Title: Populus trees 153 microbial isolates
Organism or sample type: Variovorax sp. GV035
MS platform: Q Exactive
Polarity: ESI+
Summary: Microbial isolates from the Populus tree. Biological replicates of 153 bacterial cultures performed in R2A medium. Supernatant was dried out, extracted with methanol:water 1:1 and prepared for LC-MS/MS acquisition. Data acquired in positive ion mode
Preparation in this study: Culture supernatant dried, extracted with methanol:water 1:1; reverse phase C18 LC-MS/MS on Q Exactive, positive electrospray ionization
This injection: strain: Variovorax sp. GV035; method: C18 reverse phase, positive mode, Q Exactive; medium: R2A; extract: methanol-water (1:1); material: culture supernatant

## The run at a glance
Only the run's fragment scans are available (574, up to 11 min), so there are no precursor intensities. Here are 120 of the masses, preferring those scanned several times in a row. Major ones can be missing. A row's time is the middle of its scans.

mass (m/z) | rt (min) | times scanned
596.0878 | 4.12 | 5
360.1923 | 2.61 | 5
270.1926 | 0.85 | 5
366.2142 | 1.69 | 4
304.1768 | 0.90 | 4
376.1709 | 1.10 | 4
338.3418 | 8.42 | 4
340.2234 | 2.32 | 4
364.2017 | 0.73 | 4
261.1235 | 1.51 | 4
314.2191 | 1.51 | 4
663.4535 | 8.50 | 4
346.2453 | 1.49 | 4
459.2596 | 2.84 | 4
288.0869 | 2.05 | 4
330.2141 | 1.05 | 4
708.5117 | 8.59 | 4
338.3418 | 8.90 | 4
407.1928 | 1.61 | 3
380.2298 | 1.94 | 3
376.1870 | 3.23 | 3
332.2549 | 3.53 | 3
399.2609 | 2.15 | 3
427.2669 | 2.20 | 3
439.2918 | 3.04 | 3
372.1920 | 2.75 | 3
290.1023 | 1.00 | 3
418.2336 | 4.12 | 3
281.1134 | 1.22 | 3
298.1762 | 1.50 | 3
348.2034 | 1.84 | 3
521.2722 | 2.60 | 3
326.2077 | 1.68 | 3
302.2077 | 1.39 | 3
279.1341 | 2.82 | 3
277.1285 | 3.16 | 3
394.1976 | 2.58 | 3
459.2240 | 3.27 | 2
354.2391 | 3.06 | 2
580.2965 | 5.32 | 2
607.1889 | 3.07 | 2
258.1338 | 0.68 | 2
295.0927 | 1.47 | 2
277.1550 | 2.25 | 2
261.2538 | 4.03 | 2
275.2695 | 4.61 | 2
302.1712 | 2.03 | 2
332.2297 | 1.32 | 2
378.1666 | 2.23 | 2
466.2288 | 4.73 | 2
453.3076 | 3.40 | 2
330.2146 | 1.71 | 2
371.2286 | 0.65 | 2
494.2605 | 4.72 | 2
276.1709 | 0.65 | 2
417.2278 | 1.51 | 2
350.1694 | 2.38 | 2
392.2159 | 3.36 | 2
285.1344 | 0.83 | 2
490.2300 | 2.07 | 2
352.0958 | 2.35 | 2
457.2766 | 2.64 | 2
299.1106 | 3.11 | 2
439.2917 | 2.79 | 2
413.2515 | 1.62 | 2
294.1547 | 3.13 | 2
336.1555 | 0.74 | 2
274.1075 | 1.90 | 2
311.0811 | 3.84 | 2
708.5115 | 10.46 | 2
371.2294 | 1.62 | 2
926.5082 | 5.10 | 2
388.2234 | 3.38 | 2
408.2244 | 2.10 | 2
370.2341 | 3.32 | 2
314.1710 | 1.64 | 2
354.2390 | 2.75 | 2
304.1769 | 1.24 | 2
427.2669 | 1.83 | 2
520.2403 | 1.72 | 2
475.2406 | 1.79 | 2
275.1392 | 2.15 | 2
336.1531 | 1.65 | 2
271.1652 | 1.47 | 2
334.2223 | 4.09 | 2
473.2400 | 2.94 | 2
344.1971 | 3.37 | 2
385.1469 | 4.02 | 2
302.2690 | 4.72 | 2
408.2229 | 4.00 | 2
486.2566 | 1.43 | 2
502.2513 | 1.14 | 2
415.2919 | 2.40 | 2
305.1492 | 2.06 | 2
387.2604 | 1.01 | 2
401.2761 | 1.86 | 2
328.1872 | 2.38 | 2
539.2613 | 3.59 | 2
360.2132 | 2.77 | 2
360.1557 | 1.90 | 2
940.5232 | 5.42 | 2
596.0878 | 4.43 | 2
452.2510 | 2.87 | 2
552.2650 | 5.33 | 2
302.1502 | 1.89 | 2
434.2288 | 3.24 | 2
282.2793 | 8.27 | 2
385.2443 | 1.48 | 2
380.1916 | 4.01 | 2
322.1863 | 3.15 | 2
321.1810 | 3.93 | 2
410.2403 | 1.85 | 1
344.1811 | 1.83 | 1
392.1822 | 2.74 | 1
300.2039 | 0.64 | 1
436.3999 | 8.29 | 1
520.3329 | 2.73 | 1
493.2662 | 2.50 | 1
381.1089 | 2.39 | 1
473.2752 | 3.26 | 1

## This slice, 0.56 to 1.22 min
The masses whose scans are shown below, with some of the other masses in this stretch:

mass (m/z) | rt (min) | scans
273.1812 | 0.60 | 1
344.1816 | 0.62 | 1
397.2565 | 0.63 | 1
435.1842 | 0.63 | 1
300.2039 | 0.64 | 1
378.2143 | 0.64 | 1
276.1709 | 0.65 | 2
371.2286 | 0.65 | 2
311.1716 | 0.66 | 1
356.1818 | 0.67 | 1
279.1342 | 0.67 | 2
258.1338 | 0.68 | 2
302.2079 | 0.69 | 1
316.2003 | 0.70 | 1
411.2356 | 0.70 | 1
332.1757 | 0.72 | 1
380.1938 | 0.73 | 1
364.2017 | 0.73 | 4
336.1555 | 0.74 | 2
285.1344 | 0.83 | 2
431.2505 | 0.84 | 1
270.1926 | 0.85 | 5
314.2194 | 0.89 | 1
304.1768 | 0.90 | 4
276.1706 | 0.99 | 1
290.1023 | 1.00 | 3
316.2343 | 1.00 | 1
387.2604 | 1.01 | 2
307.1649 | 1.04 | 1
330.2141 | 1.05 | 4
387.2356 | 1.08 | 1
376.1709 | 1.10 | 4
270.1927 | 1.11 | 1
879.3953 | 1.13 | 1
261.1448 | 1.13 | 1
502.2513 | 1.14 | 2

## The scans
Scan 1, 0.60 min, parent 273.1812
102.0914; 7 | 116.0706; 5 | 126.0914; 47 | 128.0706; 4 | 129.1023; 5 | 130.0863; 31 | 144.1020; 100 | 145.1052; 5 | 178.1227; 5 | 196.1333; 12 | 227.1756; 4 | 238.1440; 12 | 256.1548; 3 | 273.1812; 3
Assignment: C13H25N2O4+; most likely C13H24N2O4 as [M+H]+. No structure assigned. (p = 0.83).
Assigned peaks:
- 102.0914 = C5H12NO+
- 116.0706 = C5H10NO2+
- 126.0914 = C7H12NO+
- 130.0863 = C6H12NO2+
- 144.1020 = C7H14NO2+
- 178.1227 = C11H16NO+
- 196.1333 = C11H18NO2+
- 227.1756 = C12H23N2O2+
- 238.1440 = C13H20NO3+
- 273.1812 = C13H25N2O4+ precursor

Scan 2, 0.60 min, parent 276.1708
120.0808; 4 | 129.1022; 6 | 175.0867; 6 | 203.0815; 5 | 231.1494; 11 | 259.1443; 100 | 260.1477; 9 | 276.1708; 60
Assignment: C15H22N3O2+; most likely C15H21N3O2 as [M+H]+. No structure assigned. (p = 0.72). Class: Carboxylic acids and derivatives.
Assigned peaks:
- 175.0867 = C10H11N2O+
- 203.0815 = C11H11N2O2+
- 231.1494 = C14H19N2O+
- 259.1443 = C15H19N2O2+
- 276.1708 = C15H22N3O2+ precursor
Structure candidates for C15H21N3O2 [M+H]+, most likely first:
- 3-(4-aminobutyl)-6-benzylpiperazine-2,5-dione, NCCCCC1NC(=O)C(Cc2ccccc2)NC1=O: 0.39
- none of these: 0.61

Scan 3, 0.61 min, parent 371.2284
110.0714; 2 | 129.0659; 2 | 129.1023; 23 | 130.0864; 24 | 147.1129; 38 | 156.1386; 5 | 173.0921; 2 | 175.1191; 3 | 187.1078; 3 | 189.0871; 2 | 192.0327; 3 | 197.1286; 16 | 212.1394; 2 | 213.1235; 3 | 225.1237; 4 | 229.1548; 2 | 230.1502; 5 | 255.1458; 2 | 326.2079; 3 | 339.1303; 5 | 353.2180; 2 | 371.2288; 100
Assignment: C17H31N4O5+; most likely C17H30N4O5 as [M+H]+. No structure assigned. (p = 0.95). Class: Polypeptides.
Assigned peaks:
- 110.0714 = C5H8N3+
- 129.0659 = C5H9N2O2+
- 130.0864 = C6H12NO2+
- 147.1129 = C6H15N2O2+
- 156.1386 = C9H18NO+
- 173.0921 = C7H13N2O3+
- 175.1191 = C6H15N4O2+
- 187.1078 = C8H15N2O3+
- 189.0871 = C7H13N2O4+
- 197.1286 = C10H17N2O2+
- 212.1394 = C10H18N3O2+
- 213.1235 = C10H17N2O3+
- 225.1237 = C11H17N2O3+
- 229.1548 = C11H21N2O3+
- 230.1502 = C10H20N3O3+
- 255.1458 = C11H19N4O3+
- 326.2079 = C16H28N3O4+
- 353.2180 = C17H29N4O4+
- 371.2288 = C17H31N4O5+ precursor
Structure candidates for C17H30N4O5 [M+H]+, most likely first:
- Pyroglutamylisoleucyllysine, CCC(C)C(NC(=O)C1CCC(=O)N1)C(=O)NC(CCCCN)C(=O)O: 0.24
- PyroGlu-Leu-Lys, CC(C)CC(NC(=O)C1CCC(=O)N1)C(=O)NC(CCCCN)C(=O)O: 0.18
- none of these: 0.58

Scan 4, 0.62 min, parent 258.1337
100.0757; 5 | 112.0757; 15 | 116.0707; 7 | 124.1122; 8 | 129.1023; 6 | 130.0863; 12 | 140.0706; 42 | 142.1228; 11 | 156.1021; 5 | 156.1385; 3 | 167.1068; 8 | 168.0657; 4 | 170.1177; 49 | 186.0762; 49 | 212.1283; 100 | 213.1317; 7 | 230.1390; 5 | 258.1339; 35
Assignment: C12H20NO5+; most likely C12H19NO5 as [M+H]+. No structure assigned. (p = 0.96).
Assigned peaks:
- 100.0757 = C5H10NO+
- 112.0757 = C6H10NO+
- 116.0707 = C5H10NO2+
- 124.1122 = C8H14N+
- 130.0863 = C6H12NO2+
- 140.0706 = C7H10NO2+
- 142.1228 = C8H16NO+
- 156.1021 = C8H14NO2+
- 167.1068 = C10H15O2+
- 170.1177 = C9H16NO2+
- 186.0762 = C8H12NO4+
- 212.1283 = C11H18NO3+
- 230.1390 = C11H20NO4+
- 258.1339 = C12H20NO5+ precursor

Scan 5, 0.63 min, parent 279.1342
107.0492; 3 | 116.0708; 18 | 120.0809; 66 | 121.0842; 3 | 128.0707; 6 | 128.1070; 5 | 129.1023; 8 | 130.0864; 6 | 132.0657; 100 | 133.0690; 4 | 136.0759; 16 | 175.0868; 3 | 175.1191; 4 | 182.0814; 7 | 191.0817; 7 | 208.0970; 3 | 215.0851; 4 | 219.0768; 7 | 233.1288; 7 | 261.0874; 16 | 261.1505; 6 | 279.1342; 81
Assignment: C14H19N2O4+; most likely C14H18N2O4 as [M+H]+. No structure assigned. (p = 0.95). Class: Carboxylic acids and derivatives.
Assigned peaks:
- 116.0708 = C5H10NO2+
- 128.0707 = C6H10NO2+
- 128.1070 = C7H14NO+
- 130.0864 = C6H12NO2+
- 132.0657 = C5H10NO3+
- 136.0759 = C8H10NO+
- 182.0814 = C9H12NO3+
- 191.0817 = C10H11N2O2+
- 219.0768 = C11H11N2O3+
- 233.1288 = C13H17N2O2+
- 279.1342 = C14H19N2O4+ precursor
Structure candidates for C14H18N2O4 [M+H]+, most likely first:
- tyrosyl-proline, NC(Cc1ccc(O)cc1)C(=O)N1CCCC1C(=O)O: 0.13
- NC(Cc1ccccc1)C(=O)N1CC(O)CC1C(=O)O: 0.11
- none of these: 0.76

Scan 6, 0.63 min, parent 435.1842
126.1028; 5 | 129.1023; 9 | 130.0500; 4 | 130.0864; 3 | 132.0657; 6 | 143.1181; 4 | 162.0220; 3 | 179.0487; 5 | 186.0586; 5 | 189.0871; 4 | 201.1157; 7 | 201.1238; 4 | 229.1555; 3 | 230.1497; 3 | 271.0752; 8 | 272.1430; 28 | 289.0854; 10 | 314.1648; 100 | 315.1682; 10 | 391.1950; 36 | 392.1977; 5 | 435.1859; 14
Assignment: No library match. No confident formula. Neutral losses: CO2 to 391.1950. By mass alone: 132.0657 C5H10NO3+, 126.1028 C6H12N3+.

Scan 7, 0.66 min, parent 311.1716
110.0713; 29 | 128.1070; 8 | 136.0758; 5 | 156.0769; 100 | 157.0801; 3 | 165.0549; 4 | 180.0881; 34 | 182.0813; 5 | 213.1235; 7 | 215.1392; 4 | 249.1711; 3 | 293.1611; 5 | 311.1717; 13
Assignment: C14H23N4O4+; most likely C14H22N4O4 as [M+H]+. No structure assigned. (p = 0.97). Class: Carboxylic acids and derivatives.
Assigned peaks:
- 110.0713 = C5H8N3+
- 128.1070 = C7H14NO+
- 136.0758 = C8H10NO+
- 156.0769 = C6H10N3O2+
- 165.0549 = C9H9O3+
- 182.0813 = C9H12NO3+
- 213.1235 = C10H17N2O3+
- 215.1392 = C10H19N2O3+
- 293.1611 = C14H21N4O3+
- 311.1717 = C14H23N4O4+ precursor

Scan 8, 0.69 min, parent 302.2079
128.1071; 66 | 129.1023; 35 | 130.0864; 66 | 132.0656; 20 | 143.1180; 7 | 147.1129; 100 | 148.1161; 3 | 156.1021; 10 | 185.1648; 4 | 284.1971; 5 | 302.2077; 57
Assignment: C14H28N3O4+; most likely C14H27N3O4 as [M+H]+. No structure assigned. (p = 0.99).
Assigned peaks:
- 128.1071 = C7H14NO+
- 130.0864 = C6H12NO2+
- 132.0656 = C5H10NO3+
- 143.1180 = C7H15N2O+
- 147.1129 = C6H15N2O2+
- 156.1021 = C8H14NO2+
- 284.1971 = C14H26N3O3+
- 302.2077 = C14H28N3O4+ precursor

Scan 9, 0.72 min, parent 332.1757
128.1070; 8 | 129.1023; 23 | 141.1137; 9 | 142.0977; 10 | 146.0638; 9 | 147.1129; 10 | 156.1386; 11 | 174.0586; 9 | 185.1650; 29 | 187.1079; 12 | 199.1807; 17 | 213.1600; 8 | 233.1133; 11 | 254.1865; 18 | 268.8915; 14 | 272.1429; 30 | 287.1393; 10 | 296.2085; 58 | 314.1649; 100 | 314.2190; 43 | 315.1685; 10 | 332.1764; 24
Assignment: Tentative composition C21H22N3O+. Much of the strong signal is not assigned to this ion.

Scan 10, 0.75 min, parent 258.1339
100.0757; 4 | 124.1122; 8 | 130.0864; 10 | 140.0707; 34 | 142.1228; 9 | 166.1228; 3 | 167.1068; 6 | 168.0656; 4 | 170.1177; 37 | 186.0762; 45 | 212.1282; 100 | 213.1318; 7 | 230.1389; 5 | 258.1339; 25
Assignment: C12H20NO5+; most likely C12H19NO5 as [M+H]+. No structure assigned. (p = 0.96).
Assigned peaks:
- 124.1122 = C8H14N+
- 130.0864 = C6H12NO2+
- 140.0707 = C7H10NO2+
- 142.1228 = C8H16NO+
- 167.1068 = C10H15O2+
- 170.1177 = C9H16NO2+
- 186.0762 = C8H12NO4+
- 212.1282 = C11H18NO3+
- 230.1389 = C11H20NO4+
- 258.1339 = C12H20NO5+ precursor

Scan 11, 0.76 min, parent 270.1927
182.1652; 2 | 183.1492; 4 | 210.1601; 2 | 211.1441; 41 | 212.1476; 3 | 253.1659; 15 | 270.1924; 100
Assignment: C12H24N5O2+; most likely C12H23N5O2 as [M+H]+. No structure assigned. (p = 0.99). Class: Carboxylic acids and derivatives.
Assigned peaks:
- 183.1492 = C10H19N2O+
- 210.1601 = C11H20N3O+
- 211.1441 = C11H19N2O2+
- 253.1659 = C12H21N4O2+
- 270.1924 = C12H24N5O2+ precursor
Structure candidates for C12H23N5O2 [M+H]+, most likely first:
- cyclo(L-Leu-Arg), CC(C)CC1NC(=O)C(CCCNC(=N)N)NC1=O: 0.43
- CCC(C)C1NC(=O)C(CCCNC(=N)N)NC1=O (in silico): 0.04
- none of these: 0.53

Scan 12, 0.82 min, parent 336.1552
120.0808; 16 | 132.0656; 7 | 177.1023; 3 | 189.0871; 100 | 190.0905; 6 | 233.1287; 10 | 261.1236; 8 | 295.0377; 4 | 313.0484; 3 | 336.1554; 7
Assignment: C16H22N3O5+; most likely C16H21N3O5 as [M+H]+. No structure assigned. (p = 0.99). Class: Carboxylic acids and derivatives.
Assigned peaks:
- 132.0656 = C5H10NO3+
- 189.0871 = C7H13N2O4+
- 233.1287 = C13H17N2O2+
- 261.1236 = C14H17N2O3+
- 336.1554 = C16H22N3O5+ precursor
Structure candidates for C16H21N3O5 [M+H]+, most likely first:
- NC(Cc1ccccc1)C(=O)NCC(=O)N1CC(O)CC1C(=O)O (in silico): 0.14
- NC(Cc1ccccc1)C(=O)N1CC(O)CC1C(=O)NCC(=O)O (in silico): 0.06
- none of these: 0.80

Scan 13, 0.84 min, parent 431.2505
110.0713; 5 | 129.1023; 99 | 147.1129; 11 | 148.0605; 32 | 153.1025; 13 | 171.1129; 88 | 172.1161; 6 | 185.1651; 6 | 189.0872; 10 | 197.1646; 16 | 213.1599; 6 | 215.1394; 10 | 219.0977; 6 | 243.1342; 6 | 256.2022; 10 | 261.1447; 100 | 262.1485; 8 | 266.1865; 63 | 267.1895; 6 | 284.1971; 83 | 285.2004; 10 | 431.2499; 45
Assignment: C19H35N4O7+; most likely C19H34N4O7 as [M+H]+. No structure assigned. (p = 0.98). Class: Polypeptides.
Assigned peaks:
- 110.0713 = C5H8N3+
- 147.1129 = C6H15N2O2+
- 148.0605 = C5H10NO4+
- 153.1025 = C8H13N2O+
- 171.1129 = C8H15N2O2+
- 185.1651 = C10H21N2O+
- 189.0872 = C7H13N2O4+
- 197.1646 = C11H21N2O+
- 213.1599 = C11H21N2O2+
- 215.1394 = C10H19N2O3+
- 219.0977 = C8H15N2O5+
- 243.1342 = C11H19N2O4+
- 256.2022 = C13H26N3O2+
- 261.1447 = C11H21N2O5+
- 266.1865 = C14H24N3O2+
- 284.1971 = C14H26N3O3+
- 431.2499 = C19H35N4O7+ precursor

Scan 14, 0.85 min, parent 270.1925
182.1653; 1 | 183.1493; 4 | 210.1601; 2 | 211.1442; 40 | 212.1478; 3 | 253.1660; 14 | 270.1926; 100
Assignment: C12H24N5O2+; most likely C12H23N5O2 as [M+H]+. No structure assigned. (p = 0.99). Class: Carboxylic acids and derivatives.
Assigned peaks:
- 183.1493 = C10H19N2O+
- 210.1601 = C11H20N3O+
- 211.1442 = C11H19N2O2+
- 253.1660 = C12H21N4O2+
- 270.1926 = C12H24N5O2+ precursor
Structure candidates for C12H23N5O2 [M+H]+, most likely first:
- cyclo(L-Leu-Arg), CC(C)CC1NC(=O)C(CCCNC(=N)N)NC1=O: 0.43
- CCC(C)C1NC(=O)C(CCCNC(=N)N)NC1=O (in silico): 0.04
- none of these: 0.53

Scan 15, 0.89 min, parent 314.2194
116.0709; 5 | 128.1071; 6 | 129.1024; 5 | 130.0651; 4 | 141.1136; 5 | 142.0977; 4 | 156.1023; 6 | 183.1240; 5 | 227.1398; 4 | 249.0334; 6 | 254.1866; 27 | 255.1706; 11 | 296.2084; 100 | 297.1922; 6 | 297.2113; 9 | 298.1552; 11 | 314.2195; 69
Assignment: C14H28N5O3+; most likely C14H27N5O3 as [M+H]+. No structure assigned. (p = 0.96). Class: Carboxylic acids and derivatives.
Assigned peaks:
- 116.0709 = C5H10NO2+
- 128.1071 = C7H14NO+
- 141.1136 = C6H13N4+
- 156.1023 = C8H14NO2+
- 183.1240 = C8H15N4O+
- 254.1866 = C13H24N3O2+
- 255.1706 = C13H23N2O3+
- 296.2084 = C14H26N5O2+
- 297.1922 = C14H25N4O3+
- 314.2195 = C14H28N5O3+ precursor
Structure candidates for C14H27N5O3 [M+H]+, most likely first:
- Acetyl-leucyl-argininal, CC(=O)NC(CC(C)C)C(=O)NC(C=O)CCCNC(=N)N: 0.25
- none of these: 0.75

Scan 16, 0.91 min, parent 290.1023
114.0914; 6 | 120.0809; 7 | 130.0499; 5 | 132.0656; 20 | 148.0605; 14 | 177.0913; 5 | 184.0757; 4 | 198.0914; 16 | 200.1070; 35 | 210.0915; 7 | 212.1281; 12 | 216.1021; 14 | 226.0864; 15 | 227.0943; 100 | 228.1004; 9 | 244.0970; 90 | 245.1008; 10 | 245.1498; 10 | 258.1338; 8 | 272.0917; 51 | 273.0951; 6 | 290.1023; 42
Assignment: C15H16NO5+; most likely C15H15NO5 as [M+H]+. No structure assigned. (p = 0.71).
Assigned peaks:
- 130.0499 = C5H8NO3+
- 132.0656 = C5H10NO3+
- 148.0605 = C5H10NO4+
- 177.0913 = C11H13O2+
- 184.0757 = C12H10NO+
- 198.0914 = C13H12NO+
- 200.1070 = C13H14NO+
- 210.0915 = C14H12NO+
- 216.1021 = C13H14NO2+
- 226.0864 = C14H12NO2+
- 227.0943 = C14H13NO2+•
- 244.0970 = C14H14NO3+
- 272.0917 = C15H14NO4+
- 290.1023 = C15H16NO5+ precursor

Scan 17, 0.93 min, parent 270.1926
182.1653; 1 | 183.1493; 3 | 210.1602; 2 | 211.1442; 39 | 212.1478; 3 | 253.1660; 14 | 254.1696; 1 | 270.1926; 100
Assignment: C12H24N5O2+; most likely C12H23N5O2 as [M+H]+. No structure assigned. (p = 0.99). Class: Carboxylic acids and derivatives.
Assigned peaks:
- 183.1493 = C10H19N2O+
- 210.1602 = C11H20N3O+
- 211.1442 = C11H19N2O2+
- 253.1660 = C12H21N4O2+
- 270.1926 = C12H24N5O2+ precursor
Structure candidates for C12H23N5O2 [M+H]+, most likely first:
- cyclo(L-Leu-Arg), CC(C)CC1NC(=O)C(CCCNC(=N)N)NC1=O: 0.43
- CCC(C)C1NC(=O)C(CCCNC(=N)N)NC1=O (in silico): 0.04
- none of these: 0.53

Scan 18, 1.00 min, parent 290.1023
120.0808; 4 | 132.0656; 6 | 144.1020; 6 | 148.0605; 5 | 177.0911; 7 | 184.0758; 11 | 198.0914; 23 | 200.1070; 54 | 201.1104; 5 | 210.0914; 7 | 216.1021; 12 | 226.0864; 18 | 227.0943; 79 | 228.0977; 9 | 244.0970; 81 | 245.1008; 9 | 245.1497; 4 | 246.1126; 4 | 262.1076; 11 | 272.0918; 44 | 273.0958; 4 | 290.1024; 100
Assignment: Ion formula C15H16NO5+; adduct and structure open. (p = 1.00).
Assigned peaks:
- 132.0656 = C5H10NO3+
- 148.0605 = C5H10NO4+
- 177.0911 = C11H13O2+
- 184.0758 = C12H10NO+
- 198.0914 = C13H12NO+
- 200.1070 = C13H14NO+
- 210.0914 = C14H12NO+
- 216.1021 = C13H14NO2+
- 226.0864 = C14H12NO2+
- 227.0943 = C14H13NO2+•
- 244.0970 = C14H14NO3+
- 246.1126 = C14H16NO3+
- 262.1076 = C14H16NO4+
- 272.0918 = C15H14NO4+
- 290.1024 = C15H16NO5+ precursor

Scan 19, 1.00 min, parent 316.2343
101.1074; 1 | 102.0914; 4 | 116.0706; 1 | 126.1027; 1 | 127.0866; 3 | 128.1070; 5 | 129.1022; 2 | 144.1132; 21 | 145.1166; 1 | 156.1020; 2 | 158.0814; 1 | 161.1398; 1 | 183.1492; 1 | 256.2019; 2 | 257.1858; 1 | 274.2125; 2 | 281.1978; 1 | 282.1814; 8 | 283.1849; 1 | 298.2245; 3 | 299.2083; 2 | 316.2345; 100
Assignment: Tentative composition C14H30N5O3+. (p = 0.71).
Assigned peaks:
- 101.1074 = C5H13N2+
- 102.0914 = C5H12NO+
- 116.0706 = C5H10NO2+
- 126.1027 = C6H12N3+
- 127.0866 = C6H11N2O+
- 128.1070 = C7H14NO+
- 144.1132 = C6H14N3O+
- 156.1020 = C8H14NO2+
- 158.0814 = C7H12NO3+
- 161.1398 = C6H17N4O+
- 183.1492 = C10H19N2O+
- 256.2019 = C13H26N3O2+
- 274.2125 = C13H28N3O3+
- 281.1978 = C14H25N4O2+
- 298.2245 = C14H28N5O2+
- 299.2083 = C14H27N4O3+
- 316.2345 = C14H30N5O3+ precursor

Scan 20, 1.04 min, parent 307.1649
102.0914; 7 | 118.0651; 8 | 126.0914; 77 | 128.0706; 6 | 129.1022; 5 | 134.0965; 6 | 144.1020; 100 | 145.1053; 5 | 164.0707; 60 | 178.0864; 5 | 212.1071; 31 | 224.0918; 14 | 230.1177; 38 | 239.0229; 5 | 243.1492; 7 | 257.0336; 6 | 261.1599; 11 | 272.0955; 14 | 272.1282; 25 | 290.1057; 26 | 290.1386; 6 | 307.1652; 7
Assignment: C16H23N2O4+; most likely C16H22N2O4 as [M+H]+. No structure assigned. (p = 0.81).
Assigned peaks:
- 102.0914 = C5H12NO+
- 118.0651 = C8H8N+
- 126.0914 = C7H12NO+
- 128.0706 = C6H10NO2+
- 134.0965 = C9H12N+
- 144.1020 = C7H14NO2+
- 164.0707 = C9H10NO2+
- 178.0864 = C10H12NO2+
- 212.1071 = C14H14NO+
- 224.0918 = C11H14NO4+
- 230.1177 = C14H16NO2+
- 243.1492 = C15H19N2O+
- 261.1599 = C15H21N2O2+
- 272.1282 = C16H18NO3+
- 290.1386 = C16H20NO4+
- 307.1652 = C16H23N2O4+ precursor

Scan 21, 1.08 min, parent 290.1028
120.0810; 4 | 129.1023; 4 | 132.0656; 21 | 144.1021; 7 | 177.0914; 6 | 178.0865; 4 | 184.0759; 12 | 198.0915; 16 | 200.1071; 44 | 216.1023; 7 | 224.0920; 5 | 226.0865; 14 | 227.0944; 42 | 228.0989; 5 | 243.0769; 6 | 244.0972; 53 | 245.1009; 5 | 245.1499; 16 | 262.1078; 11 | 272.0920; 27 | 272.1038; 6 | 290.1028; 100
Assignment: Ion formula C15H16NO5+; adduct and structure open. (p = 1.00).
Assigned peaks:
- 132.0656 = C5H10NO3+
- 177.0914 = C11H13O2+
- 178.0865 = C10H12NO2+
- 184.0759 = C12H10NO+
- 198.0915 = C13H12NO+
- 200.1071 = C13H14NO+
- 216.1023 = C13H14NO2+
- 224.0920 = C11H14NO4+
- 226.0865 = C14H12NO2+
- 227.0944 = C14H13NO2+•
- 244.0972 = C14H14NO3+
- 262.1078 = C14H16NO4+
- 272.0920 = C15H14NO4+
- 290.1028 = C15H16NO5+ precursor

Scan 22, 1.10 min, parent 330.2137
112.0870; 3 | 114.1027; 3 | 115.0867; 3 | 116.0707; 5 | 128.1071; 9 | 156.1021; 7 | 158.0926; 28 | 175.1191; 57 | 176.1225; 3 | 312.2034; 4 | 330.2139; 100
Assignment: C14H28N5O4+; most likely C14H27N5O4 as [M+H]+. No structure assigned. (p = 0.78).
Assigned peaks:
- 112.0870 = C5H10N3+
- 114.1027 = C5H12N3+
- 115.0867 = C5H11N2O+
- 116.0707 = C5H10NO2+
- 128.1071 = C7H14NO+
- 156.1021 = C8H14NO2+
- 158.0926 = C6H12N3O2+
- 175.1191 = C6H15N4O2+
- 312.2034 = C14H26N5O3+
- 330.2139 = C14H28N5O4+ precursor

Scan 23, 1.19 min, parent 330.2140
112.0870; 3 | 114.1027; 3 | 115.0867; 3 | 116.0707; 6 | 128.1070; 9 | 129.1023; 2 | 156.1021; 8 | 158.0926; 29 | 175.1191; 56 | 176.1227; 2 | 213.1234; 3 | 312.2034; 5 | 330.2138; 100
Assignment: C14H28N5O4+; most likely C14H27N5O4 as [M+H]+. No structure assigned. (p = 0.77).
Assigned peaks:
- 112.0870 = C5H10N3+
- 114.1027 = C5H12N3+
- 115.0867 = C5H11N2O+
- 116.0707 = C5H10NO2+
- 128.1070 = C7H14NO+
- 156.1021 = C8H14NO2+
- 158.0926 = C6H12N3O2+
- 175.1191 = C6H15N4O2+
- 213.1234 = C10H17N2O3+
- 312.2034 = C14H26N5O3+
- 330.2138 = C14H28N5O4+ precursor

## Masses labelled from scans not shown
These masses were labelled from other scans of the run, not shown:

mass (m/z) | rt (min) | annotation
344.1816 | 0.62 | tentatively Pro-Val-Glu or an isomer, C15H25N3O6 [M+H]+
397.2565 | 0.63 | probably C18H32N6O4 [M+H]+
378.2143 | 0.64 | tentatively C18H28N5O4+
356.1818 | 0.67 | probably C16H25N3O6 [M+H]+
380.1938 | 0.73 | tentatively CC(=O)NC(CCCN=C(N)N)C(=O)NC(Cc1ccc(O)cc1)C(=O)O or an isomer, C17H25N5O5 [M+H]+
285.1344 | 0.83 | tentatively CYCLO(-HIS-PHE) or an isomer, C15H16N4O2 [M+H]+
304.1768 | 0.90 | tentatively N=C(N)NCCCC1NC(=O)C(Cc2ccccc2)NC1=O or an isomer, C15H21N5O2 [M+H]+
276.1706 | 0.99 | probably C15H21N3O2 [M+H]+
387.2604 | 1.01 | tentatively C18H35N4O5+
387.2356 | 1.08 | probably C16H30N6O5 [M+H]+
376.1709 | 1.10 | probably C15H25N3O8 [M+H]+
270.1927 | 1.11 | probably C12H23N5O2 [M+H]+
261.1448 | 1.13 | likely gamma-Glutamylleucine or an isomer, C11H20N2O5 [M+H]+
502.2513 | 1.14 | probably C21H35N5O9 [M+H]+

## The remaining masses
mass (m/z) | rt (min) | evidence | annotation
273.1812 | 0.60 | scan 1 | probably C13H24N2O4 [M+H]+
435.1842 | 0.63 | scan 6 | unknown
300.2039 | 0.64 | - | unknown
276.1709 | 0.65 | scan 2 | probably C15H21N3O2 [M+H]+
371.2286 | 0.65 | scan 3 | probably C17H30N4O5 [M+H]+
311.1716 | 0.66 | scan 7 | probably C14H22N4O4 [M+H]+
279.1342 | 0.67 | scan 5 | probably C14H18N2O4 [M+H]+
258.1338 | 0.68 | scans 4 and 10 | probably C12H19NO5 [M+H]+
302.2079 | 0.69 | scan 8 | probably C14H27N3O4 [M+H]+
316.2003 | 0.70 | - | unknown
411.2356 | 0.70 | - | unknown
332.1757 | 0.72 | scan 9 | tentatively C21H22N3O+ (the spectrum may be mixed)
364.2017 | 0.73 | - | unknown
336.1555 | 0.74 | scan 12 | probably C16H21N3O5 [M+H]+
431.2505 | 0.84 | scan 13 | probably C19H34N4O7 [M+H]+
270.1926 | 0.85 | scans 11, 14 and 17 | probably C12H23N5O2 [M+H]+
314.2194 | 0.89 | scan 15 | probably C14H27N5O3 [M+H]+
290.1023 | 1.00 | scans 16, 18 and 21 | probably C15H15NO5 [M+H]+
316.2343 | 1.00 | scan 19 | tentatively C14H30N5O3+
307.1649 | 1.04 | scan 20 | probably C16H22N2O4 [M+H]+
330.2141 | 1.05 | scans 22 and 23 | probably C14H27N5O4 [M+H]+
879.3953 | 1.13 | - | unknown